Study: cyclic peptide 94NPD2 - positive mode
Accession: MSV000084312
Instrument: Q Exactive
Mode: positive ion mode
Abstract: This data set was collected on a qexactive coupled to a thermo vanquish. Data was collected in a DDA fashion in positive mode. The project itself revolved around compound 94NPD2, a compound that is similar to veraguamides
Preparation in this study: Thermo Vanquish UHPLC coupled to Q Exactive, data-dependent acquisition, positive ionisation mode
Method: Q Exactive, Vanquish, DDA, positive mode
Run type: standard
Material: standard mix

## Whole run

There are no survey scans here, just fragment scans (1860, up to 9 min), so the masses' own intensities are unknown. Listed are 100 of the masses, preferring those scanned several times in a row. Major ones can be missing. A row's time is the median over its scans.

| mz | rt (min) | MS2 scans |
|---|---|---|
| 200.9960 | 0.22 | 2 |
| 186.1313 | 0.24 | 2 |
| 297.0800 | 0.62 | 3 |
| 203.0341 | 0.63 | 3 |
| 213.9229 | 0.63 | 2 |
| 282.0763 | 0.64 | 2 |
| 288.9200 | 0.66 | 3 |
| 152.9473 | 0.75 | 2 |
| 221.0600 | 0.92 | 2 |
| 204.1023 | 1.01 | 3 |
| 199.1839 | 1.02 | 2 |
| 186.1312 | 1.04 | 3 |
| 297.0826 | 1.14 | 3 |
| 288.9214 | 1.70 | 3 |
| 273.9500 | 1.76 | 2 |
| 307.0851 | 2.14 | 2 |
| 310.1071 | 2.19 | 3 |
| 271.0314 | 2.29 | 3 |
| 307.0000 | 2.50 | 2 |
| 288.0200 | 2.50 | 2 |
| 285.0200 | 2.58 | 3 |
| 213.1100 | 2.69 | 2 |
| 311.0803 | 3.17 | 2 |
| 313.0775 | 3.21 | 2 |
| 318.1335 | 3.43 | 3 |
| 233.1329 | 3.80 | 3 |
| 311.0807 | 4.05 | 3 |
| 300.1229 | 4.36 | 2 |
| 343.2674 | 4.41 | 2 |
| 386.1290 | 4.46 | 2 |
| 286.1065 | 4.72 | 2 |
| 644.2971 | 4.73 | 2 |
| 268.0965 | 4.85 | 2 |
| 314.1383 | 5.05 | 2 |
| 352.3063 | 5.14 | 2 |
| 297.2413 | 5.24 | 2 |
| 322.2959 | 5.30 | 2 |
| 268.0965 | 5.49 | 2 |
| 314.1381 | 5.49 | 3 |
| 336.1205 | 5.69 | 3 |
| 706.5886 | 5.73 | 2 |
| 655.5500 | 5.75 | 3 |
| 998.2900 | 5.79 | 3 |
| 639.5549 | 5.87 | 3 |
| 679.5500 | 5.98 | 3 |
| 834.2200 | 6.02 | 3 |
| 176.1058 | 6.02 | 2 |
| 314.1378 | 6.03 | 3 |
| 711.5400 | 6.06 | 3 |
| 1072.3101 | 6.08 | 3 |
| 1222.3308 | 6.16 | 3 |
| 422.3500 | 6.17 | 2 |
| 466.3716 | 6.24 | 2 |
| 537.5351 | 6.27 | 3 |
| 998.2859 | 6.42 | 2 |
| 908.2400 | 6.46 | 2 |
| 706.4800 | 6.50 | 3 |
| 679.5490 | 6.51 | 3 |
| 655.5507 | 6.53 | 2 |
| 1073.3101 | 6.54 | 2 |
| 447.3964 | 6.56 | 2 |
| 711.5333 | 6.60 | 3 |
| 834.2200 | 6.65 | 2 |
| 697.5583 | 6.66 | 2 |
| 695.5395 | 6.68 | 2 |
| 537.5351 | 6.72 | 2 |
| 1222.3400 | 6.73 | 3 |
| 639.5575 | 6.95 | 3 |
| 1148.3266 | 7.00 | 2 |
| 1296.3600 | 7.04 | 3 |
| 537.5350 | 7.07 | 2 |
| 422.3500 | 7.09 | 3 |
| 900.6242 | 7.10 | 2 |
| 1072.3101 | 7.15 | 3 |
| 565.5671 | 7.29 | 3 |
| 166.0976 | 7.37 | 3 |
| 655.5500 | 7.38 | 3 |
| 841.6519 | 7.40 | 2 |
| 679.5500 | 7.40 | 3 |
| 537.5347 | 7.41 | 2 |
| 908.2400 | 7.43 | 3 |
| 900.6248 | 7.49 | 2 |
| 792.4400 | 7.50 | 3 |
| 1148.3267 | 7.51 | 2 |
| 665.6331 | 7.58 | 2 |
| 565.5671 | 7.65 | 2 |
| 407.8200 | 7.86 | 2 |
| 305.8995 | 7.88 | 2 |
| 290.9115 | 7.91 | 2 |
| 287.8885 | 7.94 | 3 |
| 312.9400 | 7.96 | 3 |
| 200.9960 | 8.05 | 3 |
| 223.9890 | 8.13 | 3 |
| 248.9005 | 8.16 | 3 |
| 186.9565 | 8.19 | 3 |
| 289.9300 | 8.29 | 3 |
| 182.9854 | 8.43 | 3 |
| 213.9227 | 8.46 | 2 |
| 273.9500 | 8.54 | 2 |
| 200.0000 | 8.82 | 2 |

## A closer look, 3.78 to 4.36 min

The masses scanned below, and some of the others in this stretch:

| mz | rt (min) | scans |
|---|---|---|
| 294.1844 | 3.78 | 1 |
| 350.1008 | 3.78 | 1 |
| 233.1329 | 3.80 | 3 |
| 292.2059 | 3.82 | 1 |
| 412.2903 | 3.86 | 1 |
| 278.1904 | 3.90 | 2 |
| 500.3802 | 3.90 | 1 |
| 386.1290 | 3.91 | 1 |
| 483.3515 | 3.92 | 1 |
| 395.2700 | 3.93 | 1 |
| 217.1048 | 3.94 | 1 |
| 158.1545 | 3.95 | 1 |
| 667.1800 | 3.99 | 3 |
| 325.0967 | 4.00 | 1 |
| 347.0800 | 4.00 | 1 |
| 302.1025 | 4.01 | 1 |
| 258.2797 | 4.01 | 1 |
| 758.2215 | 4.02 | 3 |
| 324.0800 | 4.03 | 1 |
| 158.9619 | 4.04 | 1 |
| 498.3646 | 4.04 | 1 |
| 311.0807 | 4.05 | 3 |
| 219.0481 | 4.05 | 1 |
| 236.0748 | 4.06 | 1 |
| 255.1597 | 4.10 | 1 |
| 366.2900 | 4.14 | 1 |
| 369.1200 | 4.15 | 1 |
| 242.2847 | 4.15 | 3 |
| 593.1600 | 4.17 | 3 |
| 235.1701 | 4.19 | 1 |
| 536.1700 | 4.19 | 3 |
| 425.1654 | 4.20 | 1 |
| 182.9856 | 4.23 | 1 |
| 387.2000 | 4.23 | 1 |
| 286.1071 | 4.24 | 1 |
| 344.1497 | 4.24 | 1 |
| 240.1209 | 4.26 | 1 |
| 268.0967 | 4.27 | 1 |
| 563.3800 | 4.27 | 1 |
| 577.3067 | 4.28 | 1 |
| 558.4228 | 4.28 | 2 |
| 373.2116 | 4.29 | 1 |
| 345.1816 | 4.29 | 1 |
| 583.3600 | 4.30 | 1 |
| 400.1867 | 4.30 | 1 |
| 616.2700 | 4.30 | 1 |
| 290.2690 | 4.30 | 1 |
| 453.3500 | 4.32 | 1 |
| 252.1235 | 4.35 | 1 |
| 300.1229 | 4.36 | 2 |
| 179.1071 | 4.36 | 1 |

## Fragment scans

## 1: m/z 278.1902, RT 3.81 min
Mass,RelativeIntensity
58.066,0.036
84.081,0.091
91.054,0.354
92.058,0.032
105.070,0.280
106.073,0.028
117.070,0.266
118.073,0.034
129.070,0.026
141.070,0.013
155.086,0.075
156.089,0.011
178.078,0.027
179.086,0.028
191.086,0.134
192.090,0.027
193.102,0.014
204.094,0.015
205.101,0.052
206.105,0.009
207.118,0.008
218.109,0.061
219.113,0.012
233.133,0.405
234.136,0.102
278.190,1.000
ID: Level 2: Amitriptyline | C20H23N | [M+H]+ | CN(C)CCC=C1c2ccccc2CCc2ccccc21.
Annotated peaks: m/z 58.066 C3H8N+ dimethyliminium; m/z 84.081 C5H10N+; m/z 91.054 C7H7+ benzyl/tropylium; m/z 105.070 C8H9+; m/z 117.070 C9H9+; m/z 129.070 C10H9+; m/z 141.070 C11H9+; m/z 155.086 C12H11+; m/z 179.086 C14H11+; m/z 191.086 C15H11+; m/z 193.102 C15H13+; m/z 205.101 C16H13+; m/z 207.118 C16H15+; m/z 218.109 C17H14+•; m/z 233.133 C18H17+; m/z 278.190 C20H24N+ (precursor)

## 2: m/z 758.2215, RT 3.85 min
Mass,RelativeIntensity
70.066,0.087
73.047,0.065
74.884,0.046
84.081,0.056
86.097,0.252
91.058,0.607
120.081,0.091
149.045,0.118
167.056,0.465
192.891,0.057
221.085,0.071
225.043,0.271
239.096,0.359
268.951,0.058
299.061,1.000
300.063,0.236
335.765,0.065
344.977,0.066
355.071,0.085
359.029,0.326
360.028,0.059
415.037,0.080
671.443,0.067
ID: Reads as siloxane background ion. Confidence 0.95.

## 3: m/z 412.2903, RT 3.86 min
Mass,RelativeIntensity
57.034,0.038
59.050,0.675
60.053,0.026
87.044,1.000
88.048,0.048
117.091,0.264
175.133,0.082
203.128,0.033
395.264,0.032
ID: Tentative composition C19H42NO8+. Confidence 0.66.
Annotated peaks: m/z 59.050 C3H7O+; m/z 87.044 C4H7O2+; m/z 117.091 C6H13O2+; m/z 175.133 C9H19O3+
Possible structures for C19H38O8 [M+NH4]+ (probability): CC(COC(C)COC(C)COC(C)COC(C)COC(C)CO)OC=O (in silico) 0.10; CC(O)COC(C)COC(C)COC(C)COC(C)COC(C)COC=O (in silico) 0.06; not listed 0.84

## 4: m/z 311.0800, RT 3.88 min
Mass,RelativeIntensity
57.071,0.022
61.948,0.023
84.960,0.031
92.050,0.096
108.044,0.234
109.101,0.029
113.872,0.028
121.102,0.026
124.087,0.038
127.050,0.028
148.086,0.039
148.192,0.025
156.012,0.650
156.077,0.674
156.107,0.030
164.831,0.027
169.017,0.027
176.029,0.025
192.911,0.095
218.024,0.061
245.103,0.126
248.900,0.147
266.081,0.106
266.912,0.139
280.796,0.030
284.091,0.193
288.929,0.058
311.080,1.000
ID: Formula C12H14N4O4S, ion [M+H]+. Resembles Sulfadimethoxine (COc1cc(NS(=O)(=O)c2ccc(N)cc2)nc(OC)n1) but not peak for peak; possibly an isomer. Ambiguous: Sulfadoxine (COc1ncnc(NS(=O)(=O)c2ccc(N)cc2)c1OC) fits too.
Annotated peaks: m/z 92.050 C6H6N+; m/z 108.044 C6H6NO+; m/z 127.050 C5H7N2O2+; m/z 156.012 C6H6NO2S+; m/z 156.077 C6H10N3O2+; m/z 218.024 C6H8N3O4S+; m/z 245.103 C12H13N4O2+; m/z 311.080 C12H15N4O4S+ (precursor)

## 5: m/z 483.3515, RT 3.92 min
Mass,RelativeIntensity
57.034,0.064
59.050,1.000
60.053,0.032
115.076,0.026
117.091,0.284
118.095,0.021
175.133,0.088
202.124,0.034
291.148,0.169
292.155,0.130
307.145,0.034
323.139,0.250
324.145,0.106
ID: Likely PPG (8), CC(O)COC(C)COC(C)COC(C)COC(C)COC(C)COC(C)COC(C)CO (C24H50O9, [M+H]+). Confidence 0.70. Likely class: Organooxygen compounds.
Annotated peaks: m/z 57.034 C3H5O+; m/z 59.050 C3H7O+; m/z 117.091 C6H13O2+; m/z 175.133 C9H19O3+
Possible structures for C24H50O9 [M+H]+ (probability): PPG (8), CC(O)COC(C)COC(C)COC(C)COC(C)COC(C)COC(C)COC(C)CO 0.70; CC(O)COCC(C)OC(C)(C)OC(C)COCC(C)OC(C)(C)OC(C)COCC(C)O 0.05; CC(O)COC(C)COC(C)COC(C)COCC(C)OCC(C)OCC(C)OCC(C)O 0.03; not listed 0.22

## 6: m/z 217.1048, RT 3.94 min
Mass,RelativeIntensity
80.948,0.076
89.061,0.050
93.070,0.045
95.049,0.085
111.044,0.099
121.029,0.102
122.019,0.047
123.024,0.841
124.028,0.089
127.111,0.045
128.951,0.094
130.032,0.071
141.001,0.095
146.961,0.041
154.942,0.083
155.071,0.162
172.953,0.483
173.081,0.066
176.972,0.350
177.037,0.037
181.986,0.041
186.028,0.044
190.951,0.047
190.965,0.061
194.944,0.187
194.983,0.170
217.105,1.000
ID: Tentative composition C9H14N4NaO+. The call may need more than this one scan. Some main peaks are unassigned, so the spectrum may be mixed.

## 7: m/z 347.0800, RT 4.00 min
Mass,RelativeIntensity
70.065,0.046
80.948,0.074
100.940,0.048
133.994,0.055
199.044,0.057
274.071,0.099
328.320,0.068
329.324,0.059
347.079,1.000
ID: Ion formula C13H16N4NaO4S+; adduct and structure open. Another ion of the same compound would help confirm this.

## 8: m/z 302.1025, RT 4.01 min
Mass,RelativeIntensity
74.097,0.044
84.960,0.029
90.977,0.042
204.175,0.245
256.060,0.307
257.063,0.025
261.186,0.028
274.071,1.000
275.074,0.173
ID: Tentative composition C16H16NO5+. Confidence 0.82.
Annotated peaks: m/z 256.060 C14H10NO4+; m/z 274.071 C14H12NO5+
Possible structures for C16H15NO5 [M+H]+ (probability): CCOC(=O)c1cn2c(cc1=O)-c1cc(O)c(O)cc1CC2 0.07; CCOC(=O)c1cn2c3c(cc(OC)cc3c1=O)C(=O)CC2 0.07; not listed 0.86

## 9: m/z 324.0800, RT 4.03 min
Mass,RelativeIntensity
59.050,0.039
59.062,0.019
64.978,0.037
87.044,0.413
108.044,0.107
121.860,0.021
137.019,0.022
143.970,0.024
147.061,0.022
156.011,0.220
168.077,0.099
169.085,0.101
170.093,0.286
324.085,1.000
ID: Low-mass fragments fit 87.044 C4H7O2+, 59.050 C3H7O+.

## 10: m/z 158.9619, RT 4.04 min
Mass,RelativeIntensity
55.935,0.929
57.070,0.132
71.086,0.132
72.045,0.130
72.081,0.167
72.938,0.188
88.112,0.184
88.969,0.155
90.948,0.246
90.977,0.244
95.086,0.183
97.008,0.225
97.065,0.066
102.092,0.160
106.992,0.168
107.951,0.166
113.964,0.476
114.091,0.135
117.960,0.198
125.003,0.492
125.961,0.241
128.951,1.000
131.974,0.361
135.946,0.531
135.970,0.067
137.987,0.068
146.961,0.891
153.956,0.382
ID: Reads as salt cluster ion. Confidence 0.80.

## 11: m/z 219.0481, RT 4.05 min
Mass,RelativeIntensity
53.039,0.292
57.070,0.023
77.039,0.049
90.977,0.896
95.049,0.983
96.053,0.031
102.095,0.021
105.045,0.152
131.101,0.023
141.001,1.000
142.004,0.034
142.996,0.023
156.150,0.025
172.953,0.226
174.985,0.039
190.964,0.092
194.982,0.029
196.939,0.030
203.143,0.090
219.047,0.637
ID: Likely Diphenylsulfone, O=S(=O)(c1ccccc1)c1ccccc1 (C12H10O2S, [M+H]+). Confidence 0.85. Likely class: Benzene and substituted derivatives.
Annotated peaks: m/z 53.039 C4H5+; m/z 77.039 C6H5+ phenyl; m/z 95.049 C6H7O+; m/z 141.001 C6H5O2S+; m/z 219.047 C12H11O2S+ (precursor)
Possible structures for C12H10O2S [M+H]+ (probability): Diphenylsulfone, O=S(=O)(c1ccccc1)c1ccccc1 0.85; not listed 0.15

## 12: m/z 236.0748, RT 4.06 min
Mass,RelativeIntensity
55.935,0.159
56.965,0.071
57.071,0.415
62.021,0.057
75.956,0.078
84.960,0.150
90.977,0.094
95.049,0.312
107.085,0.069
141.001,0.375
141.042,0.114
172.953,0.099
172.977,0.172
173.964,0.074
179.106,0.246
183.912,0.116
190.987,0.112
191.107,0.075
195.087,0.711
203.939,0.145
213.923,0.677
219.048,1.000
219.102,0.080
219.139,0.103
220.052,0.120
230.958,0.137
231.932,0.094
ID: Elutes with scan 11, and together they fit one molecule, C12H10O2S, as [M+H]+ there and [M+NH4]+ here. So this ion is probably C12H14NO2S+.

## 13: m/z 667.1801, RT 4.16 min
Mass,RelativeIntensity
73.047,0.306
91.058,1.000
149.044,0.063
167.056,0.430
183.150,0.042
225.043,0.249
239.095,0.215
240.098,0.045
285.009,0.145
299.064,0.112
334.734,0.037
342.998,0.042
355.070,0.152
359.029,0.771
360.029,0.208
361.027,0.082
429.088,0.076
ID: Reads as siloxane background ion. Confidence 0.95.

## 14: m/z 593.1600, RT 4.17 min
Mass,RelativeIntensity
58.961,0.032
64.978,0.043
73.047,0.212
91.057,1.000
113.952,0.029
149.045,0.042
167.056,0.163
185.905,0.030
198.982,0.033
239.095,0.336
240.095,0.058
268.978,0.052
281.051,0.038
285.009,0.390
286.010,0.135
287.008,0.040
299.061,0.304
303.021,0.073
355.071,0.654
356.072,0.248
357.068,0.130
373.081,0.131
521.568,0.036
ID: Reads as siloxane background ion. Confidence 0.95.

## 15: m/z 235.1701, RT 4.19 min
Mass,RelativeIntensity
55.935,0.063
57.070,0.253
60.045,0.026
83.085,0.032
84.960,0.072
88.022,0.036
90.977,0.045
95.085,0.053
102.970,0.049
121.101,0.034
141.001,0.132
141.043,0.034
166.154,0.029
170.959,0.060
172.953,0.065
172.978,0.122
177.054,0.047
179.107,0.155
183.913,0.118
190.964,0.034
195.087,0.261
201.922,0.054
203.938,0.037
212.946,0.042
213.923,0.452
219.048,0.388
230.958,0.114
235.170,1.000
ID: Tentative composition C15H23O2+. The call may need more than this one scan. Some main peaks are unassigned, so the spectrum may be mixed.

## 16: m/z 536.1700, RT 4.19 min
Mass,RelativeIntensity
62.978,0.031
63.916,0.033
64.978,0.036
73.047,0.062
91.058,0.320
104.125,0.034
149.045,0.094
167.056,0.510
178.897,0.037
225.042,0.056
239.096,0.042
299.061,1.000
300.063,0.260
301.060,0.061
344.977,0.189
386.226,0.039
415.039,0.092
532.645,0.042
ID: Reads as siloxane background ion. Confidence 0.95.

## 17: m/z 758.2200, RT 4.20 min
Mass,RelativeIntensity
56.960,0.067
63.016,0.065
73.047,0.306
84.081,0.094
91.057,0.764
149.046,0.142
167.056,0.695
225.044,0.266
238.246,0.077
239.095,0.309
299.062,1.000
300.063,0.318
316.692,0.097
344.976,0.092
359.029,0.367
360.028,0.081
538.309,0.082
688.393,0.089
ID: Reads as siloxane background ion. Confidence 0.95.

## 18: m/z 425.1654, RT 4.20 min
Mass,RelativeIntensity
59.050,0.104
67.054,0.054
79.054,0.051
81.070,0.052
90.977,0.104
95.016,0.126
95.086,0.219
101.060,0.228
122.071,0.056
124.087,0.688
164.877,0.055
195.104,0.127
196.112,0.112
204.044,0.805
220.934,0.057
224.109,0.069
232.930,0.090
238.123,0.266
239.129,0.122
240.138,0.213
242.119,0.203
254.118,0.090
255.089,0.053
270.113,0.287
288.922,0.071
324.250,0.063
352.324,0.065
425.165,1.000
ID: Mass differences fit C12H20O10 to 101.060. Low-mass fragments fit 95.086 C7H11+, 81.070 C6H9+, 79.054 C6H7+, 67.054 C5H7+, 59.050 C3H7O+.

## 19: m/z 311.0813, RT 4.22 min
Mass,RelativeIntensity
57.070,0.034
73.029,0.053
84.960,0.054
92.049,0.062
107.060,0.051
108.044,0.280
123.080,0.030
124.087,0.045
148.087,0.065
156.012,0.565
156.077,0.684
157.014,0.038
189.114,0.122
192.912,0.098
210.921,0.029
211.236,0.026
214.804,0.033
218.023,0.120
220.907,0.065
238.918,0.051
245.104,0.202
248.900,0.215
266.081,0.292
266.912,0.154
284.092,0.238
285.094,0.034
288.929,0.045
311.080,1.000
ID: Tentatively Sulfadimethoxine, COc1cc(NS(=O)(=O)c2ccc(N)cc2)nc(OC)n1 (C12H14N4O4S, [M+H]+). Confidence 0.67. Likely class: Benzene and substituted derivatives.
Annotated peaks: m/z 57.070 C4H9+; m/z 73.029 C3H5O2+; m/z 92.049 C6H6N+; m/z 107.060 C6H7N2+; m/z 108.044 C6H6NO+; m/z 123.080 C8H11O+; m/z 124.087 C6H10N3+; m/z 148.087 C8H10N3+; m/z 156.012 C6H6NO2S+; m/z 156.077 C6H10N3O2+; m/z 189.114 C10H13N4+; m/z 218.023 C6H8N3O4S+; m/z 245.104 C12H13N4O2+; m/z 311.080 C12H15N4O4S+ (precursor)
Possible structures for C12H14N4O4S [M+H]+ (probability): Sulfadimethoxine, COc1cc(NS(=O)(=O)c2ccc(N)cc2)nc(OC)n1 0.67; sulphamoprine, COc1cc(OC)nc(NS(=O)(=O)c2ccc(N)cc2)n1 0.19; Sulfadoxine, COc1ncnc(NS(=O)(=O)c2ccc(N)cc2)c1OC 0.07; not listed 0.07

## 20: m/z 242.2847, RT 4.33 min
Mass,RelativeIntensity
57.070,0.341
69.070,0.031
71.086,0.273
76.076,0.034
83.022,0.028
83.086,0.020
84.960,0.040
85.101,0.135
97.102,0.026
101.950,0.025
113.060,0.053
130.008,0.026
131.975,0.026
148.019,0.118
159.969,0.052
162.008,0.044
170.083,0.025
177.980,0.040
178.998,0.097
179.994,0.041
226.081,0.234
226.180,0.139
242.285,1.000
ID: Ion formula C16H36N+; adduct and structure open.

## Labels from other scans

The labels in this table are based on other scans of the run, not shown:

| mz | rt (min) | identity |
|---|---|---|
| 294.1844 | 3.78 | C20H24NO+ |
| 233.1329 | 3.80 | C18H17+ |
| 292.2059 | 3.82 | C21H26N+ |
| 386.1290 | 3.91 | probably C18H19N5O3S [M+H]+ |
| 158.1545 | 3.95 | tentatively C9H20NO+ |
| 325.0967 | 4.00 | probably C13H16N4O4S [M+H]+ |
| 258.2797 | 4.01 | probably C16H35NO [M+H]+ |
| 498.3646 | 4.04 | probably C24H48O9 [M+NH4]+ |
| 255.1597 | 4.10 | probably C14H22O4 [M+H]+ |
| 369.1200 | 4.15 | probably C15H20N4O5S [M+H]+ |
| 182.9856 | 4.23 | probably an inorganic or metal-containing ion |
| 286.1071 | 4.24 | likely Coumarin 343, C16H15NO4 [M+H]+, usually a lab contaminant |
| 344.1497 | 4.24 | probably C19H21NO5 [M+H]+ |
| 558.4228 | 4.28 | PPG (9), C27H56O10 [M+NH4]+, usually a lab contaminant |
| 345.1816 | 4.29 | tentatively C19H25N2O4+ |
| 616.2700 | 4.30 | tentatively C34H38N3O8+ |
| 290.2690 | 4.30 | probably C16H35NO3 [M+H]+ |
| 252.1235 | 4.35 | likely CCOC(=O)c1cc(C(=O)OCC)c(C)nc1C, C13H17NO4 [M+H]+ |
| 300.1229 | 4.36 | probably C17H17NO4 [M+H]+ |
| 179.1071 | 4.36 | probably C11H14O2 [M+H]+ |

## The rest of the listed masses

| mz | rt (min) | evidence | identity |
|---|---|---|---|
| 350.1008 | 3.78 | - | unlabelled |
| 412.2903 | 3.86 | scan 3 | tentatively C19H42NO8+ |
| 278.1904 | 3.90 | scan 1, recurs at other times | putatively Amitriptyline, C20H23N [M+H]+ (perhaps background, or a peak's tail) |
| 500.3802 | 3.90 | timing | probably [M+NH4]+ of the molecule that gives 483.3515 (likely PPG (8)), usually a lab contaminant |
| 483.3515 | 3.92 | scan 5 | likely PPG (8), C24H50O9 [M+H]+, usually a lab contaminant |
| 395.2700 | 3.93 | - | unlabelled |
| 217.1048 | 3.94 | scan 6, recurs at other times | tentatively C9H14N4NaO+ (the spectrum may be mixed) (perhaps background, or a peak's tail) |
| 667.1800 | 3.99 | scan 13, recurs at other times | probably a siloxane background ion (perhaps background, or a peak's tail) |
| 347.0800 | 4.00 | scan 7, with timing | probably [M+Na]+ of the molecule that gives 325.0967 (C13H16N4O4S) |
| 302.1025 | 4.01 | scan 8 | tentatively C16H16NO5+ |
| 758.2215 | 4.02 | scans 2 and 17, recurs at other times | probably a siloxane background ion (perhaps background, or a peak's tail) |
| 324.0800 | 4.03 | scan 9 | unlabelled |
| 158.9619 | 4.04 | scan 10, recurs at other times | probably a salt cluster ion (perhaps background, or a peak's tail) |
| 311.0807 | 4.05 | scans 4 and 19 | tentatively Sulfadimethoxine or an isomer, C12H14N4O4S [M+H]+, often an added standard |
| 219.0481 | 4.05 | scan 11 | likely Diphenylsulfone, C12H10O2S [M+H]+, usually a lab contaminant |
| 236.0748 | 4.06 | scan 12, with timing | probably [M+NH4]+ of the molecule that gives 219.0481 (likely Diphenylsulfone), usually a lab contaminant |
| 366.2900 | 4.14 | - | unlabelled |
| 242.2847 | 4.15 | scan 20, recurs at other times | probably C16H36N+ (perhaps background, or a peak's tail) |
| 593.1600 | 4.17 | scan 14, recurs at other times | probably a siloxane background ion (perhaps background, or a peak's tail) |
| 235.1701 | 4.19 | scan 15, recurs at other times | tentatively C15H23O2+ (the spectrum may be mixed) (perhaps background, or a peak's tail) |
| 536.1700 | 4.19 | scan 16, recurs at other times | probably a siloxane background ion (perhaps background, or a peak's tail) |
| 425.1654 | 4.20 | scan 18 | unlabelled |
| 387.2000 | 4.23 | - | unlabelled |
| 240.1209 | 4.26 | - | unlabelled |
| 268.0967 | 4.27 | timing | probably [M+H-H2O]+ of the molecule that gives 286.1071 (likely Coumarin 343), usually a lab contaminant |
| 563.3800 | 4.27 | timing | probably [M+Na]+ of the molecule that gives 558.4228 (PPG (9)), usually a lab contaminant |
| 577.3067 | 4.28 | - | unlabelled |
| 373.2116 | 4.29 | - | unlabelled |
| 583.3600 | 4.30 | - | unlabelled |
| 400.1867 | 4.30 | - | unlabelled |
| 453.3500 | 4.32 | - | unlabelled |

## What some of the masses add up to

- At 3.92 min, 2 masses probably come from one molecule, likely PPG (8) (C24H50O9), usually a lab contaminant: 483.3515 [M+H]+ and 500.3802 [M+NH4]+.
- At 4.00 min, 2 masses probably come from one molecule, C13H16N4O4S: 325.0967 [M+H]+ and 347.0800 [M+Na]+.
- At 4.05 min, 2 masses probably come from one molecule, likely Diphenylsulfone (C12H10O2S), usually a lab contaminant: 219.0481 [M+H]+ and 236.0748 [M+NH4]+.
- At 4.24 min, 2 masses probably come from one molecule, likely Coumarin 343 (C16H15NO4), usually a lab contaminant: 286.1071 [M+H]+ and 268.0967 [M+H-H2O]+.
- At 4.28 min, 2 masses probably come from one molecule, PPG (9) (C27H56O10), usually a lab contaminant: 558.4228 [M+NH4]+ and 563.3800 [M+Na]+.